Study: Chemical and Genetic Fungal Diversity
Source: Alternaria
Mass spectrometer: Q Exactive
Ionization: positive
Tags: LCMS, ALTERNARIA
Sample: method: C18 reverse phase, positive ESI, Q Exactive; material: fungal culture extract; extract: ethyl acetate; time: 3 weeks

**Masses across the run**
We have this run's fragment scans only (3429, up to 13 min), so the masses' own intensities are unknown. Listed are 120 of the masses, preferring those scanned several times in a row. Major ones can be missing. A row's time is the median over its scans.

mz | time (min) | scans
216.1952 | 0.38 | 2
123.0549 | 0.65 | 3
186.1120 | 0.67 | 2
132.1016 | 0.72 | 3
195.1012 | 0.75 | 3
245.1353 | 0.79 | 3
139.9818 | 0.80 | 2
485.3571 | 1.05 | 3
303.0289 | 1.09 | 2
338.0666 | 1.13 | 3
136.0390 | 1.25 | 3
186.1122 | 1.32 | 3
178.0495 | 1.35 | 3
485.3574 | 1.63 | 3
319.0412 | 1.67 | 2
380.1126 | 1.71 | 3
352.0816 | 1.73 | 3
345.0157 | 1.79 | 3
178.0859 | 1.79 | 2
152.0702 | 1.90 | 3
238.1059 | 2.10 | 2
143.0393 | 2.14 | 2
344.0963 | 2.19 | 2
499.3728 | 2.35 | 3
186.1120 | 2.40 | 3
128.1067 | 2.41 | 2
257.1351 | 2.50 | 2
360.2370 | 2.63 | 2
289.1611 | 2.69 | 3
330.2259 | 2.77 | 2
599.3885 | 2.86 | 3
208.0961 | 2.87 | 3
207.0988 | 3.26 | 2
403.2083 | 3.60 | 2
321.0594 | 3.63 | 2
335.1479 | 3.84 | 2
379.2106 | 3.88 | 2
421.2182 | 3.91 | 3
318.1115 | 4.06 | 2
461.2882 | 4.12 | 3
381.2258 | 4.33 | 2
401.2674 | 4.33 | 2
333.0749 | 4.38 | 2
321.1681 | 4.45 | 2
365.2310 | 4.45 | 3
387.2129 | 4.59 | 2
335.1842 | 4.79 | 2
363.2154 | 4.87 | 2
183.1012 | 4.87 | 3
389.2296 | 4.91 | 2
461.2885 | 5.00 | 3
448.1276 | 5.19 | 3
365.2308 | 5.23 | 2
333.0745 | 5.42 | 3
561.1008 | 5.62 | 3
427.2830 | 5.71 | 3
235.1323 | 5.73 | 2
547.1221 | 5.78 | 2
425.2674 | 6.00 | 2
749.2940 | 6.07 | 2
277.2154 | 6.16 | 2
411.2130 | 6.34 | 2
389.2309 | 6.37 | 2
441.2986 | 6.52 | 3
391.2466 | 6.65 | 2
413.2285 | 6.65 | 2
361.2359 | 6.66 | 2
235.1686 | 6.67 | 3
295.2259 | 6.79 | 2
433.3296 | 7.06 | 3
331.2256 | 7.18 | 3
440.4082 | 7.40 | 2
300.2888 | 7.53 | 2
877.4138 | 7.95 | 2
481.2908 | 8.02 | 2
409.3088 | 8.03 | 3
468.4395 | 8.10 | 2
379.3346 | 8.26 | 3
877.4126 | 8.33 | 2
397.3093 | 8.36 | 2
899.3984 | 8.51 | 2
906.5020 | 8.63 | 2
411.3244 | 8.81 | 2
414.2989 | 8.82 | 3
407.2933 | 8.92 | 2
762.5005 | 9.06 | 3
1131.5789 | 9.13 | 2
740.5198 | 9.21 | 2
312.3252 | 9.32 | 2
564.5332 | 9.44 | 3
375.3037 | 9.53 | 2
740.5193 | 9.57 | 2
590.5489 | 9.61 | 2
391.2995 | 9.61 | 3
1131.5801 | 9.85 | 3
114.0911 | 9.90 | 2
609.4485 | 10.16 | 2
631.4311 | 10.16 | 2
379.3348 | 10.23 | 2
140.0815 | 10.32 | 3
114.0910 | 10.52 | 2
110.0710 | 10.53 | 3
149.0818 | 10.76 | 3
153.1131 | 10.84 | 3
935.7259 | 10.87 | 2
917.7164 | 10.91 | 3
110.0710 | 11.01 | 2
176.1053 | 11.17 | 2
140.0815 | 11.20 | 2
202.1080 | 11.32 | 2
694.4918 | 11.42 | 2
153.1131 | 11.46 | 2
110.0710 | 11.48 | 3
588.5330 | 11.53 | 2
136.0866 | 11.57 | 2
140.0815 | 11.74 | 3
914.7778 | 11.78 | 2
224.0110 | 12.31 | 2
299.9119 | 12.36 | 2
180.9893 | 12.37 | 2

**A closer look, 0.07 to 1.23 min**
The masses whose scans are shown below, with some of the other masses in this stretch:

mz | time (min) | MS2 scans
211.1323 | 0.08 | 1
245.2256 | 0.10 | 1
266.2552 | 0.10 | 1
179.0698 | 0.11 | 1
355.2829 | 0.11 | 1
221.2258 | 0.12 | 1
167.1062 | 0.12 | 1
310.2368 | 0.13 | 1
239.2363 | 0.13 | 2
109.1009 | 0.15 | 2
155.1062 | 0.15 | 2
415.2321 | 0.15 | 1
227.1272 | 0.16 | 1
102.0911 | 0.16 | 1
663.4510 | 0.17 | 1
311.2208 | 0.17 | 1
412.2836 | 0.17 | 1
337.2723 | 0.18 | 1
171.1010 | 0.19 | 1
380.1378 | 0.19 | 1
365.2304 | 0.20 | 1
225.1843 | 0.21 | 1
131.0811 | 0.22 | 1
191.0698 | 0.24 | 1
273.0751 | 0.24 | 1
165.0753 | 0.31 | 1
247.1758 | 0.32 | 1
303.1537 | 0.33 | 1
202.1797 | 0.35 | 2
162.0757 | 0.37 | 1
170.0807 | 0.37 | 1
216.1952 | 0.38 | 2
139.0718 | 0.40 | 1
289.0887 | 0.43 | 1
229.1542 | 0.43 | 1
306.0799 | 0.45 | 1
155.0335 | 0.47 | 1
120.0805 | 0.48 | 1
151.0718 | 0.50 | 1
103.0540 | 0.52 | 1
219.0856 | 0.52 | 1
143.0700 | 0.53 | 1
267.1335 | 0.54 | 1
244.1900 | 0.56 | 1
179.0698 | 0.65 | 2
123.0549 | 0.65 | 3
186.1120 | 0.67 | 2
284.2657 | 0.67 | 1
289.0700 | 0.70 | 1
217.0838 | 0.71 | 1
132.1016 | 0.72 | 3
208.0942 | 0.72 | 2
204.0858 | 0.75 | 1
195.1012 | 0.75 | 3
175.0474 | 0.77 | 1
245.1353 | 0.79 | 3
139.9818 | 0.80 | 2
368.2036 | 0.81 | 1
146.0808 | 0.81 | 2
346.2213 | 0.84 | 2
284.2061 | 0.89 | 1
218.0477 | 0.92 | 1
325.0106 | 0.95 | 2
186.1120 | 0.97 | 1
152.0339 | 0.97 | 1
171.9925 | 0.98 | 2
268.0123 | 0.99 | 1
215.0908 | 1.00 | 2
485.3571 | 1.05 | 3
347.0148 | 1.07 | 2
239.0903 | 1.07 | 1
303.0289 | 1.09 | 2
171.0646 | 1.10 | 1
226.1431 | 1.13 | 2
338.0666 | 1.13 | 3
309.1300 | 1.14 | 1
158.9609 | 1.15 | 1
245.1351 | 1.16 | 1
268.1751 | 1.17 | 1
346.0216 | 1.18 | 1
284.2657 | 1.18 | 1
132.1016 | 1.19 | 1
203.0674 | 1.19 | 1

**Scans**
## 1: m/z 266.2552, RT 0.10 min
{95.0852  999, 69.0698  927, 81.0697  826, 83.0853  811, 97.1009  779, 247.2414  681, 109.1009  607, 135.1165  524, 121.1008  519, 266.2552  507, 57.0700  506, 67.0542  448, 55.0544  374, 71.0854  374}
Small ions: 71.0854 C5H11+, 57.0700 C4H9+, 55.0544 C4H7+.

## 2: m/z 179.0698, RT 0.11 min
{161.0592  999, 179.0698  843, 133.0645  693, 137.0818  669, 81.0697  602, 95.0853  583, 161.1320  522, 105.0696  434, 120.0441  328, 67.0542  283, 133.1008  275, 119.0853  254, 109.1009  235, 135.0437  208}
Ion C10H11O3+, likely [M+H]+ of C10H10O3; structure open.
Assigned peaks: m/z 67.0542 C5H7+; m/z 81.0697 C6H9+ (loss of C4H2O3); m/z 95.0853 C7H11+ (loss of C3O3); m/z 105.0696 C8H9+ (loss of C2H2O3); m/z 133.0645 C9H9O+ (loss of CH2O2); m/z 135.0437 C8H7O2+ (loss of C2H4O); m/z 161.0592 C10H9O2+ (loss of H2O); m/z 179.0698 C10H11O3+ precursor

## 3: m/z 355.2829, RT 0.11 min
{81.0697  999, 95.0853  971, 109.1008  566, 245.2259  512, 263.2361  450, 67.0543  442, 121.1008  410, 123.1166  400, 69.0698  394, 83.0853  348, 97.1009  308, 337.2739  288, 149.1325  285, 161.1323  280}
Ion C21H39O4+, likely [M+H]+ of C21H38O4; structure open.
Assigned peaks: m/z 67.0543 C5H7+; m/z 69.0698 C5H9+; m/z 81.0697 C6H9+; m/z 83.0853 C6H11+; m/z 95.0853 C7H11+; m/z 97.1009 C7H13+; m/z 109.1008 C8H13+; m/z 121.1008 C9H13+; m/z 123.1166 C9H15+; m/z 149.1325 C11H17+; m/z 161.1323 C12H17+; m/z 245.2259 C18H29+; m/z 263.2361 C18H31O+ (loss of C3H8O3); m/z 337.2739 C21H37O3+ (loss of H2O)

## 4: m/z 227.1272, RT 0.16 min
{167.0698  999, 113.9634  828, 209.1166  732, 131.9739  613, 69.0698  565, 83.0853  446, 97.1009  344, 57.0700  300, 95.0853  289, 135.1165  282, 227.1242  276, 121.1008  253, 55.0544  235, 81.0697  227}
Ion C12H19O4+, likely [M+H]+ of C12H18O4; structure open.
Assigned peaks: m/z 55.0544 C4H7+; m/z 57.0700 C4H9+; m/z 69.0698 C5H9+; m/z 81.0697 C6H9+; m/z 83.0853 C6H11+; m/z 95.0853 C7H11+; m/z 97.1009 C7H13+; m/z 121.1008 C9H13+; m/z 135.1165 C10H15+ (loss of C2H4O4); m/z 167.0698 C9H11O3+ (loss of C3H8O); m/z 209.1166 C12H17O3+ (loss of H2O)

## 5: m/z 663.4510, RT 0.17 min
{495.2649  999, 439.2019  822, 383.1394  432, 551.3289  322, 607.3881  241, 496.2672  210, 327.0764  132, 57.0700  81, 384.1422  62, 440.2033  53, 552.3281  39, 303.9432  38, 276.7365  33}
[M+H]+ of C42H63O4P; probably Tris(2,4-di-tert-butylphenyl)phosphate, CC(C)(C)c1ccc(OP(=O)(Oc2ccc(C(C)(C)C)cc2C(C)(C)C)Oc2ccc(C(C)(C)C)cc2C(C)(C)C)c(C(C)(C)C)c1 or a near isomer. Likely class: Organic phosphoric acids and derivatives.
Assigned peaks: m/z 57.0700 C4H9+; m/z 327.0764 C18H16O4P+; m/z 383.1394 C22H24O4P+; m/z 439.2019 C26H32O4P+; m/z 495.2649 C30H40O4P+; m/z 551.3289 C34H48O4P+; m/z 607.3881 C38H56O4P+ (loss of C4H8)
Structure candidates for C42H63O4P [M+H]+, most likely first: Tris(2,4-di-tert-butylphenyl)phosphate, CC(C)(C)c1ccc(OP(=O)(Oc2ccc(C(C)(C)C)cc2C(C)(C)C)Oc2ccc(C(C)(C)C)cc2C(C)(C)C)c(C(C)(C)C)c1, p=41%; something else, p=59%

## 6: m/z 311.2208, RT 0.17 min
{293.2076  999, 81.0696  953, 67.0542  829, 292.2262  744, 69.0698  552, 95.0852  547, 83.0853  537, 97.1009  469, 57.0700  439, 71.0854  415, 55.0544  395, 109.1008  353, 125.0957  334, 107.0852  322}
Composition C18H31O4+; not identified further.
Assigned peaks: m/z 55.0544 C4H7+; m/z 57.0700 C4H9+; m/z 67.0542 C5H7+; m/z 69.0698 C5H9+; m/z 71.0854 C5H11+; m/z 81.0696 C6H9+; m/z 83.0853 C6H11+; m/z 95.0852 C7H11+; m/z 97.1009 C7H13+; m/z 107.0852 C8H11+; m/z 109.1008 C8H13+; m/z 125.0957 C8H13O+

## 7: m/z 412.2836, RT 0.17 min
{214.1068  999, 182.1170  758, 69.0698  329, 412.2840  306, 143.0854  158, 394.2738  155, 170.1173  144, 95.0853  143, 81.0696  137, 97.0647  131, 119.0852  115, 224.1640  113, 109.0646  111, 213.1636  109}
Composition C26H38NO3+; not identified further. Likely class: Prenol lipids.
Assigned peaks: m/z 69.0698 C5H9+; m/z 81.0696 C6H9+; m/z 95.0853 C7H11+; m/z 97.0647 C6H9O+; m/z 109.0646 C7H9O+; m/z 119.0852 C9H11+; m/z 143.0854 C11H11+; m/z 170.1173 C9H16NO2+; m/z 182.1170 C10H16NO2+; m/z 213.1636 C16H21+; m/z 224.1640 C13H22NO2+; m/z 394.2738 C26H36NO2+ (loss of H2O); m/z 412.2840 C26H38NO3+ precursor

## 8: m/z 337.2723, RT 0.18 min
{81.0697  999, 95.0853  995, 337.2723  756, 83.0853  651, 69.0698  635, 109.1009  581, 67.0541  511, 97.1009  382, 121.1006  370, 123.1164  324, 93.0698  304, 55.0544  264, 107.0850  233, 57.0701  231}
A weak lead: MG 18:2, C21H38O4, [M+H-H2O]+.
Assigned peaks: m/z 55.0544 C4H7+; m/z 57.0701 C4H9+; m/z 67.0541 C5H7+; m/z 69.0698 C5H9+; m/z 81.0697 C6H9+; m/z 83.0853 C6H11+; m/z 93.0698 C7H9+; m/z 95.0853 C7H11+; m/z 97.1009 C7H13+; m/z 107.0850 C8H11+; m/z 109.1009 C8H13+; m/z 121.1006 C9H13+; m/z 123.1164 C9H15+; m/z 337.2723 C21H37O3+ precursor

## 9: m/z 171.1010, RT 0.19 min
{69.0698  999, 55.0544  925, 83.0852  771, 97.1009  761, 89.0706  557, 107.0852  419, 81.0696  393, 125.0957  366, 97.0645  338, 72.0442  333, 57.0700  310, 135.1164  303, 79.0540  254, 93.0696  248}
Ion C9H15O3+, likely [M+H]+ of C9H14O3; structure open.
Assigned peaks: m/z 55.0544 C4H7+; m/z 57.0700 C4H9+; m/z 69.0698 C5H9+; m/z 79.0540 C6H7+ (loss of C3H8O3); m/z 81.0696 C6H9+ (loss of C3H6O3); m/z 83.0852 C6H11+ (loss of C3H4O3); m/z 93.0696 C7H9+ (loss of C2H6O3); m/z 97.0645 C6H9O+ (loss of C3H6O2); m/z 97.1009 C7H13+ (loss of C2H2O3); m/z 107.0852 C8H11+ (loss of CH2O2 + H2O); m/z 125.0957 C8H13O+ (loss of CH2O2)

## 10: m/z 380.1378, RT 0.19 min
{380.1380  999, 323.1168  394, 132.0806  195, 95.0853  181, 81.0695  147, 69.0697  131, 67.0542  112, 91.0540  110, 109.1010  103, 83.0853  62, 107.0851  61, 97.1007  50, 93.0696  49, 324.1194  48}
[M+H]+ of C24H17N3O2, probably Benzomalvin B, CN1C(=O)c2ccccc2-n2c(nc3ccccc3c2=O)C1=Cc1ccccc1. Likely class: Pyrimidodiazepines.
Assigned peaks: m/z 67.0542 C5H7+; m/z 81.0695 C6H9+; m/z 91.0540 C7H7+ benzyl/tropylium; m/z 93.0696 C7H9+; m/z 132.0806 C9H10N+; m/z 323.1168 C22H15N2O+ (loss of C2H3NO); m/z 380.1380 C24H18N3O2+ precursor
Structure candidates for C24H17N3O2 [M+H]+, most likely first: Benzomalvin B, CN1C(=O)c2ccccc2-n2c(nc3ccccc3c2=O)C1=Cc1ccccc1, p=81%; something else, p=19%

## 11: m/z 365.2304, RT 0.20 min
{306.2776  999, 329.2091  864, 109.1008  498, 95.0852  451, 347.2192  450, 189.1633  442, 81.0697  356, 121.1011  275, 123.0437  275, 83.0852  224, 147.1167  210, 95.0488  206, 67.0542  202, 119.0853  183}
Ion C21H33O5+, likely [M+H]+ of C21H32O5; structure open. Likely class: Prenol lipids.
Assigned peaks: m/z 67.0542 C5H7+; m/z 81.0697 C6H9+; m/z 83.0852 C6H11+; m/z 95.0488 C6H7O+; m/z 95.0852 C7H11+; m/z 109.1008 C8H13+; m/z 119.0853 C9H11+; m/z 121.1011 C9H13+; m/z 123.0437 C7H7O2+; m/z 147.1167 C11H15+; m/z 189.1633 C14H21+; m/z 329.2091 C21H29O3+ (loss of 2 H2O)

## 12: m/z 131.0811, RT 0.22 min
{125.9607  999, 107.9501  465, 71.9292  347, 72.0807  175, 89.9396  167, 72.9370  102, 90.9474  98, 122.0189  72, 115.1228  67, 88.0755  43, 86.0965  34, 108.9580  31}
Ion formula probably C5H11N2O2+. A better scan would help confirm this. Much of the strong signal is not assigned to this ion.

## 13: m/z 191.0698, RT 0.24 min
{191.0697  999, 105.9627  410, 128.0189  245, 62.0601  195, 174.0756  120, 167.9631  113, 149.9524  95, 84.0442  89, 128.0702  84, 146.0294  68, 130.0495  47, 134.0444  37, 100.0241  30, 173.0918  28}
Ion formula probably C11H11O3+. A better scan would help confirm this. Much of the strong signal is not assigned to this ion.

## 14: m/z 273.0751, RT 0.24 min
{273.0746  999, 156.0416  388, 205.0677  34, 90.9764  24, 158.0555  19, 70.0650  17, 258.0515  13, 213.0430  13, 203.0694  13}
Ion formula probably C15H13O5+. This spectrum alone may not be enough to confirm it.
Assigned peaks: m/z 156.0416 C7H8O4+•; m/z 273.0746 C15H13O5+ precursor
Structure candidates for C15H12O5 [M+H]+, most likely first: Garbanzol, O=C1c2ccc(O)cc2OC(c2ccc(O)cc2)C1O, p=30%; 2,7,4'-trihydroxyisoflavanone, O=C1c2ccc(O)cc2OC(O)C1c1ccc(O)cc1, p=3%; something else, p=67%

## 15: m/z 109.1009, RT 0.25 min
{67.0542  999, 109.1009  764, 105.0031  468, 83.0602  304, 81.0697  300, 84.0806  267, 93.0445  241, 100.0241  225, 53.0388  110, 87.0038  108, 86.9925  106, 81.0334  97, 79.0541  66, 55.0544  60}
Mass differences fit C2H4 to 81.0697, C3H6 to 67.0542, C4H8 to 53.0388. Small ions: 81.0697 C6H9+, 79.0541 C6H7+, 67.0542 C5H7+, 55.0544 C4H7+, 53.0388 C4H5+.

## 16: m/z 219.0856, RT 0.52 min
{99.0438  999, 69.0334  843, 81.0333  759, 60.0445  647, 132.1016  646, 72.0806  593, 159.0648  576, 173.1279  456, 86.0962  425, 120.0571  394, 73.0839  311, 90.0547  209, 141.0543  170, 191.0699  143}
Mass differences fit C2H4O2 to 159.0648. Small ions: 159.0648 C7H11O4+, 141.0543 C7H9O3+, 99.0438 C5H7O2+, 90.0547 C3H8NO2+, 81.0333 C5H5O+, 72.0806 C4H10N+, 69.0334 C4H5O+, 60.0445 C2H6NO+.

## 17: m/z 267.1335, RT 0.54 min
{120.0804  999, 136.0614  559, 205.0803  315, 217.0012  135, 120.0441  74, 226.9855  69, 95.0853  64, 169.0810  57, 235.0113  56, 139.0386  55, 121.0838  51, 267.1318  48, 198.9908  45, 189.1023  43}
Composition C13H19N2O4+; not identified further. A better scan would help confirm this.

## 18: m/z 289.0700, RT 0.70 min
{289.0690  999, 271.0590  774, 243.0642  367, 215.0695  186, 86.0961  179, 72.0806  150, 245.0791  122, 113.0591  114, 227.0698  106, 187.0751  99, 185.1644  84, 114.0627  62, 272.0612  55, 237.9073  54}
Mass differences fit H2O to 271.0590, CH2O2 to 243.0642, C2H2O3 to 215.0695. Small ions: 86.0961 C5H12N+, 72.0806 C4H10N+. Possible markers: 86.0961 (leucine or isoleucine immonium).

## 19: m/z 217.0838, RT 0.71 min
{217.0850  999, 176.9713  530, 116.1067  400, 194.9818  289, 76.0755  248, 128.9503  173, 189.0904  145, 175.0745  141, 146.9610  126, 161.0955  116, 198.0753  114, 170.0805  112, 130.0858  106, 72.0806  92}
Mass differences fit C2H2O to 175.0745. Small ions: 76.0755 C3H10NO+, 72.0806 C4H10N+.

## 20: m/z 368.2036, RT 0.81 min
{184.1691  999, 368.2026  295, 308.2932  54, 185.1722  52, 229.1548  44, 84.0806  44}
Ion C17H31NNaO6+, likely [M+Na]+ of C17H31NO6; structure open. This ion alone may not settle the call.
Assigned peaks: m/z 84.0806 C5H10N+; m/z 184.1691 C11H22NO+; m/z 229.1548 C14H22NaO+; m/z 368.2026 C17H31NNaO6+ precursor

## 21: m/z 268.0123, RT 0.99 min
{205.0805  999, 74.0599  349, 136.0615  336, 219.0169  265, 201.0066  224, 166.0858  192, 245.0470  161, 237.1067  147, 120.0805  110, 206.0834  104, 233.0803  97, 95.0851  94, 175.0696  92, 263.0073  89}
Small ions: 74.0599 C3H8NO+.

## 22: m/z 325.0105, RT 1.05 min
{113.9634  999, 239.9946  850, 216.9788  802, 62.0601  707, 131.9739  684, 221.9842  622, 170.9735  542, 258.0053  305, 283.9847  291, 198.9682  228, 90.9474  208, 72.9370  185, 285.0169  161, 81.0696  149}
Ion C12H12Cl2N2NaO3+, likely [M+Na]+ of C12H12Cl2N2O3; structure open. This ion alone may not settle the call.
Assigned peaks: m/z 62.0601 C2H8NO+; m/z 81.0696 C6H9+; m/z 198.9682 C7H6Cl2NaO+; m/z 216.9788 C7H8Cl2NaO2+; m/z 221.9842 C9H7Cl2NNa+; m/z 239.9946 C9H9Cl2NNaO+ (loss of C3H3NO2); m/z 258.0053 C9H11Cl2NNaO2+ (loss of C3HNO); m/z 283.9847 C10H9Cl2NNaO3+ (loss of C2H3N)

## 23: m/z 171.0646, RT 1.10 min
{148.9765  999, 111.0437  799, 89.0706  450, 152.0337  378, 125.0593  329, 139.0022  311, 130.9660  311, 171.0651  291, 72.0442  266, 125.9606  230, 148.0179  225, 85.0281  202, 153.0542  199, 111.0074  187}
Ion C8H11O4+, likely [M+H]+ of C8H10O4; structure open.

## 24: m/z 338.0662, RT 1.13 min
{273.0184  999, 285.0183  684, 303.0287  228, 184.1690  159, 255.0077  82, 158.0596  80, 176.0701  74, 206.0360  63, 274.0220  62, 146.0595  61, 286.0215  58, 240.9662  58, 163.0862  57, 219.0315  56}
Ion C12H18Cl2N3O4+, likely [M+NH4]+ of C12H14Cl2N2O4; structure open. Likely class: Benzene and substituted derivatives.
Assigned peaks: m/z 146.0595 C9H8NO+; m/z 158.0596 C10H8NO+; m/z 163.0862 C9H11N2O+; m/z 176.0701 C10H10NO2+; m/z 206.0360 C11H9ClNO+; m/z 219.0315 C11H8ClN2O+; m/z 255.0077 C11H9Cl2N2O+; m/z 273.0184 C11H11Cl2N2O2+; m/z 285.0183 C12H11Cl2N2O2+ (loss of 2 H2O + NH3); m/z 303.0287 C12H13Cl2N2O3+ (loss of H2O + NH3)
Structure candidates for C12H14Cl2N2O4 [M+NH4]+, most likely first: NC(=O)c1ccc(C(O)C(CO)NC(=O)C(Cl)Cl)cc1, p=18%; O=CNc1ccc(C(O)C(CO)NC(=O)C(Cl)Cl)cc1 (in silico), p=12%; something else, p=70%

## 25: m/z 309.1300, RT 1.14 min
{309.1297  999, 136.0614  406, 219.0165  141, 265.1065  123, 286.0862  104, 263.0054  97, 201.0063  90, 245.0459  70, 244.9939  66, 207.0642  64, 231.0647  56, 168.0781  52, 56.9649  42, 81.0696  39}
Ion formula probably C14H22NaO6+. A better scan would help confirm this.

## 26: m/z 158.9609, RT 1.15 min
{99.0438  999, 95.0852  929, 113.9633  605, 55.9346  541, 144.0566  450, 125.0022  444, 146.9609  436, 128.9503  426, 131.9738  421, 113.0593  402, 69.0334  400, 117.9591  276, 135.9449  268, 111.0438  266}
Reads as iron adduct ion (FeC3H5NO3+).

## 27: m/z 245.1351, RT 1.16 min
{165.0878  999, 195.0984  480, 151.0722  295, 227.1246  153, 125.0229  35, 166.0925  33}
Ion formula probably C8H17N6O3+.
Assigned peaks: m/z 165.0878 C6H9N6+; m/z 195.0984 C7H11N6O+; m/z 227.1246 C8H15N6O2+ (loss of H2O)

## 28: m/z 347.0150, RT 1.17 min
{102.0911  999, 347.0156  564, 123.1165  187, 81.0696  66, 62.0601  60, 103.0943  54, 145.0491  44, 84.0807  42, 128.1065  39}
Small ions: 123.1165 C9H15+, 102.0911 C5H12NO+, 81.0696 C6H9+, 62.0601 C2H8NO+.

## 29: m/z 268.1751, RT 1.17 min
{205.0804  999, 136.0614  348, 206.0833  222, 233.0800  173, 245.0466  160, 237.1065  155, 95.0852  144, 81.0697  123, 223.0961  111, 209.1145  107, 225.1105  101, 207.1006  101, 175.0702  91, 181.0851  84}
Composition C11H26NO6+; not identified further. This ion alone may not settle the call. Much of the strong signal is not assigned to this ion.

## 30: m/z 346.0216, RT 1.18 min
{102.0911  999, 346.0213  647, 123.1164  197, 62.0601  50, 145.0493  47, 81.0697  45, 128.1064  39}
Small ions: 123.1164 C9H15+, 102.0911 C5H12NO+.

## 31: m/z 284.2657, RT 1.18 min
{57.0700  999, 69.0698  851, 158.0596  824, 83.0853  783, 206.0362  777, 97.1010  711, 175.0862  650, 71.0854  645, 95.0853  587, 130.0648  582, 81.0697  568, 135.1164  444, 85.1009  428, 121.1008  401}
Small ions: 83.0853 C6H11+, 81.0697 C6H9+, 71.0854 C5H11+, 69.0698 C5H9+, 57.0700 C4H9+.

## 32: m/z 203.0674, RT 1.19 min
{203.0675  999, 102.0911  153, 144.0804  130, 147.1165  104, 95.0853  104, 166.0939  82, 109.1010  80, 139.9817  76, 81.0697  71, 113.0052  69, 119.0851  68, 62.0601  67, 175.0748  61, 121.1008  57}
Ion formula probably C10H12NaO3+. A better scan would help confirm this.

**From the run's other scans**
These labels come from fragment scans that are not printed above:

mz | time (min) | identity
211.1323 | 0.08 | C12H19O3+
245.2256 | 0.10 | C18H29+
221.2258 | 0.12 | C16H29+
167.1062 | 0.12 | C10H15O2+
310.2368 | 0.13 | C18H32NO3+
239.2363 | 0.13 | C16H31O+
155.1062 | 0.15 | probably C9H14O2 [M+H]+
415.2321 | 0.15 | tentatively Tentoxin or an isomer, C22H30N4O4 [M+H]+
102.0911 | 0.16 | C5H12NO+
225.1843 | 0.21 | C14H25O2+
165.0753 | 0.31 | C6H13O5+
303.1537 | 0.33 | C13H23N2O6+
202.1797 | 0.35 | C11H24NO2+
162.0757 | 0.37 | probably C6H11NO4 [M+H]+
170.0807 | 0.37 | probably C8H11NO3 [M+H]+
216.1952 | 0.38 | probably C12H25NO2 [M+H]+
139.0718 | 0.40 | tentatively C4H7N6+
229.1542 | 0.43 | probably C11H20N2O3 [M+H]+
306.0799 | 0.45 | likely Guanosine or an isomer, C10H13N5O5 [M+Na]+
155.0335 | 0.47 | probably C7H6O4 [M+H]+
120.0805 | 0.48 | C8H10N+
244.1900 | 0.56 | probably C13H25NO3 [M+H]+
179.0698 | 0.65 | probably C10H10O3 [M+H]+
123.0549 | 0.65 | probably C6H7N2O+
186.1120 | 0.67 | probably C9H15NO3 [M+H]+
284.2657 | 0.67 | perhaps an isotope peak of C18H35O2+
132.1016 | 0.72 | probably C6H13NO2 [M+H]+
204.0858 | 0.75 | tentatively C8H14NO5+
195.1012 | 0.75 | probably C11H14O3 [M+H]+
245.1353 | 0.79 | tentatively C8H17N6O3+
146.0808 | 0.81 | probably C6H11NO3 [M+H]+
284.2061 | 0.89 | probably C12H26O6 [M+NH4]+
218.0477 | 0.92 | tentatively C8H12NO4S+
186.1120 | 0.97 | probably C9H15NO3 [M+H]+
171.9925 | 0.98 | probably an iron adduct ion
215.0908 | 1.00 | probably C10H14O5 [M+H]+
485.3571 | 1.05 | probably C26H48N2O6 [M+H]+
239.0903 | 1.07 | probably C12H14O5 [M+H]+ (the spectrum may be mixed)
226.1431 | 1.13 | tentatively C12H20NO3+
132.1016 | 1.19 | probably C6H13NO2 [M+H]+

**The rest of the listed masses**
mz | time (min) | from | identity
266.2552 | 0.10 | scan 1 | not assigned
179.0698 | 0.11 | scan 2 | probably C10H10O3 [M+H]+
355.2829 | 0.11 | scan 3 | probably C21H38O4 [M+H]+
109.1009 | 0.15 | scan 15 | not assigned
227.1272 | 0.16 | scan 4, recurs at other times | probably C12H18O4 [M+H]+ (perhaps background, or a peak's tail)
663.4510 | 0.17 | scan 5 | likely Tris(2,4-di-tert-butylphenyl)phosphate or an isomer, C42H63O4P [M+H]+, usually a lab contaminant
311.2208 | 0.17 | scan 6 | C18H31O4+
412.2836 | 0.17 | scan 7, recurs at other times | C26H38NO3+ (perhaps background, or a peak's tail)
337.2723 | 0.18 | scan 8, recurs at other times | tentatively MG 18:2, C21H38O4 [M+H-H2O]+ (perhaps background, or a peak's tail)
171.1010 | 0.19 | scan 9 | probably C9H14O3 [M+H]+
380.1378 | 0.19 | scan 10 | likely Benzomalvin B, C24H17N3O2 [M+H]+
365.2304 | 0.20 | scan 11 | probably C21H32O5 [M+H]+
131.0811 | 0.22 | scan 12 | tentatively C5H11N2O2+ (the spectrum may be mixed)
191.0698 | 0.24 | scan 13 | tentatively C11H11O3+ (the spectrum may be mixed)
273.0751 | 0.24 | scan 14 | tentatively C15H13O5+
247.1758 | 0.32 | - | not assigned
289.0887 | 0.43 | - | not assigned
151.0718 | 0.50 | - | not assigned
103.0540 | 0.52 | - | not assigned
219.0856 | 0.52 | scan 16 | not assigned
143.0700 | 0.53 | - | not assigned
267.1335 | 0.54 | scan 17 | probably C13H19N2O4+
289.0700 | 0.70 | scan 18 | not assigned
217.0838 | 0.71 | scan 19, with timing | probably [M+Na]+ of the molecule that gives 195.1012 (C11H14O3)
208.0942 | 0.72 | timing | probably [M+Na]+ of the molecule that gives 186.1120 (C9H15NO3)
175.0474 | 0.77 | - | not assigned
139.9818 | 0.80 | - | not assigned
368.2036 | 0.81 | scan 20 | probably C17H31NO6 [M+Na]+
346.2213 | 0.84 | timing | probably [M+H]+ of the molecule that gives 368.2036 (C17H31NO6)
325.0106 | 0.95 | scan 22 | probably C12H12Cl2N2O3 [M+Na]+
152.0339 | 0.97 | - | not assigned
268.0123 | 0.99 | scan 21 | not assigned
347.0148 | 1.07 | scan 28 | not assigned
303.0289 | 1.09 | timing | probably [M+H-H2O]+ of the molecule that gives 338.0666 (C12H14Cl2N2O4)
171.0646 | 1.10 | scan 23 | probably C8H10O4 [M+H]+
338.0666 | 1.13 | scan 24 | probably C12H14Cl2N2O4 [M+NH4]+
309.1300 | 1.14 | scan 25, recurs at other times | tentatively C14H22NaO6+ (perhaps background, or a peak's tail)
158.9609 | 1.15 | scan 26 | probably an iron adduct ion
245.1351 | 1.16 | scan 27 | tentatively C8H17N6O3+
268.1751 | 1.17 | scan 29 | probably C11H26NO6+ (the spectrum may be mixed)
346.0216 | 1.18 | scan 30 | not assigned
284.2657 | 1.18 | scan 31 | not assigned
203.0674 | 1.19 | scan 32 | tentatively C10H12NaO3+

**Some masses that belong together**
- At 0.67 min, 2 masses probably come from one molecule, C9H15NO3: 186.1120 [M+H]+ and 208.0942 [M+Na]+.
- At 0.75 min, 2 masses probably come from one molecule, C11H14O3: 195.1012 [M+H]+ and 217.0838 [M+Na]+.
- At 0.81 min, 2 masses probably come from one molecule, C17H31NO6: 368.2036 [M+Na]+ and 346.2213 [M+H]+.
- At 1.13 min, 2 masses probably come from one molecule, C12H14Cl2N2O4: 338.0666 [M+NH4]+ and 303.0289 [M+H-H2O]+.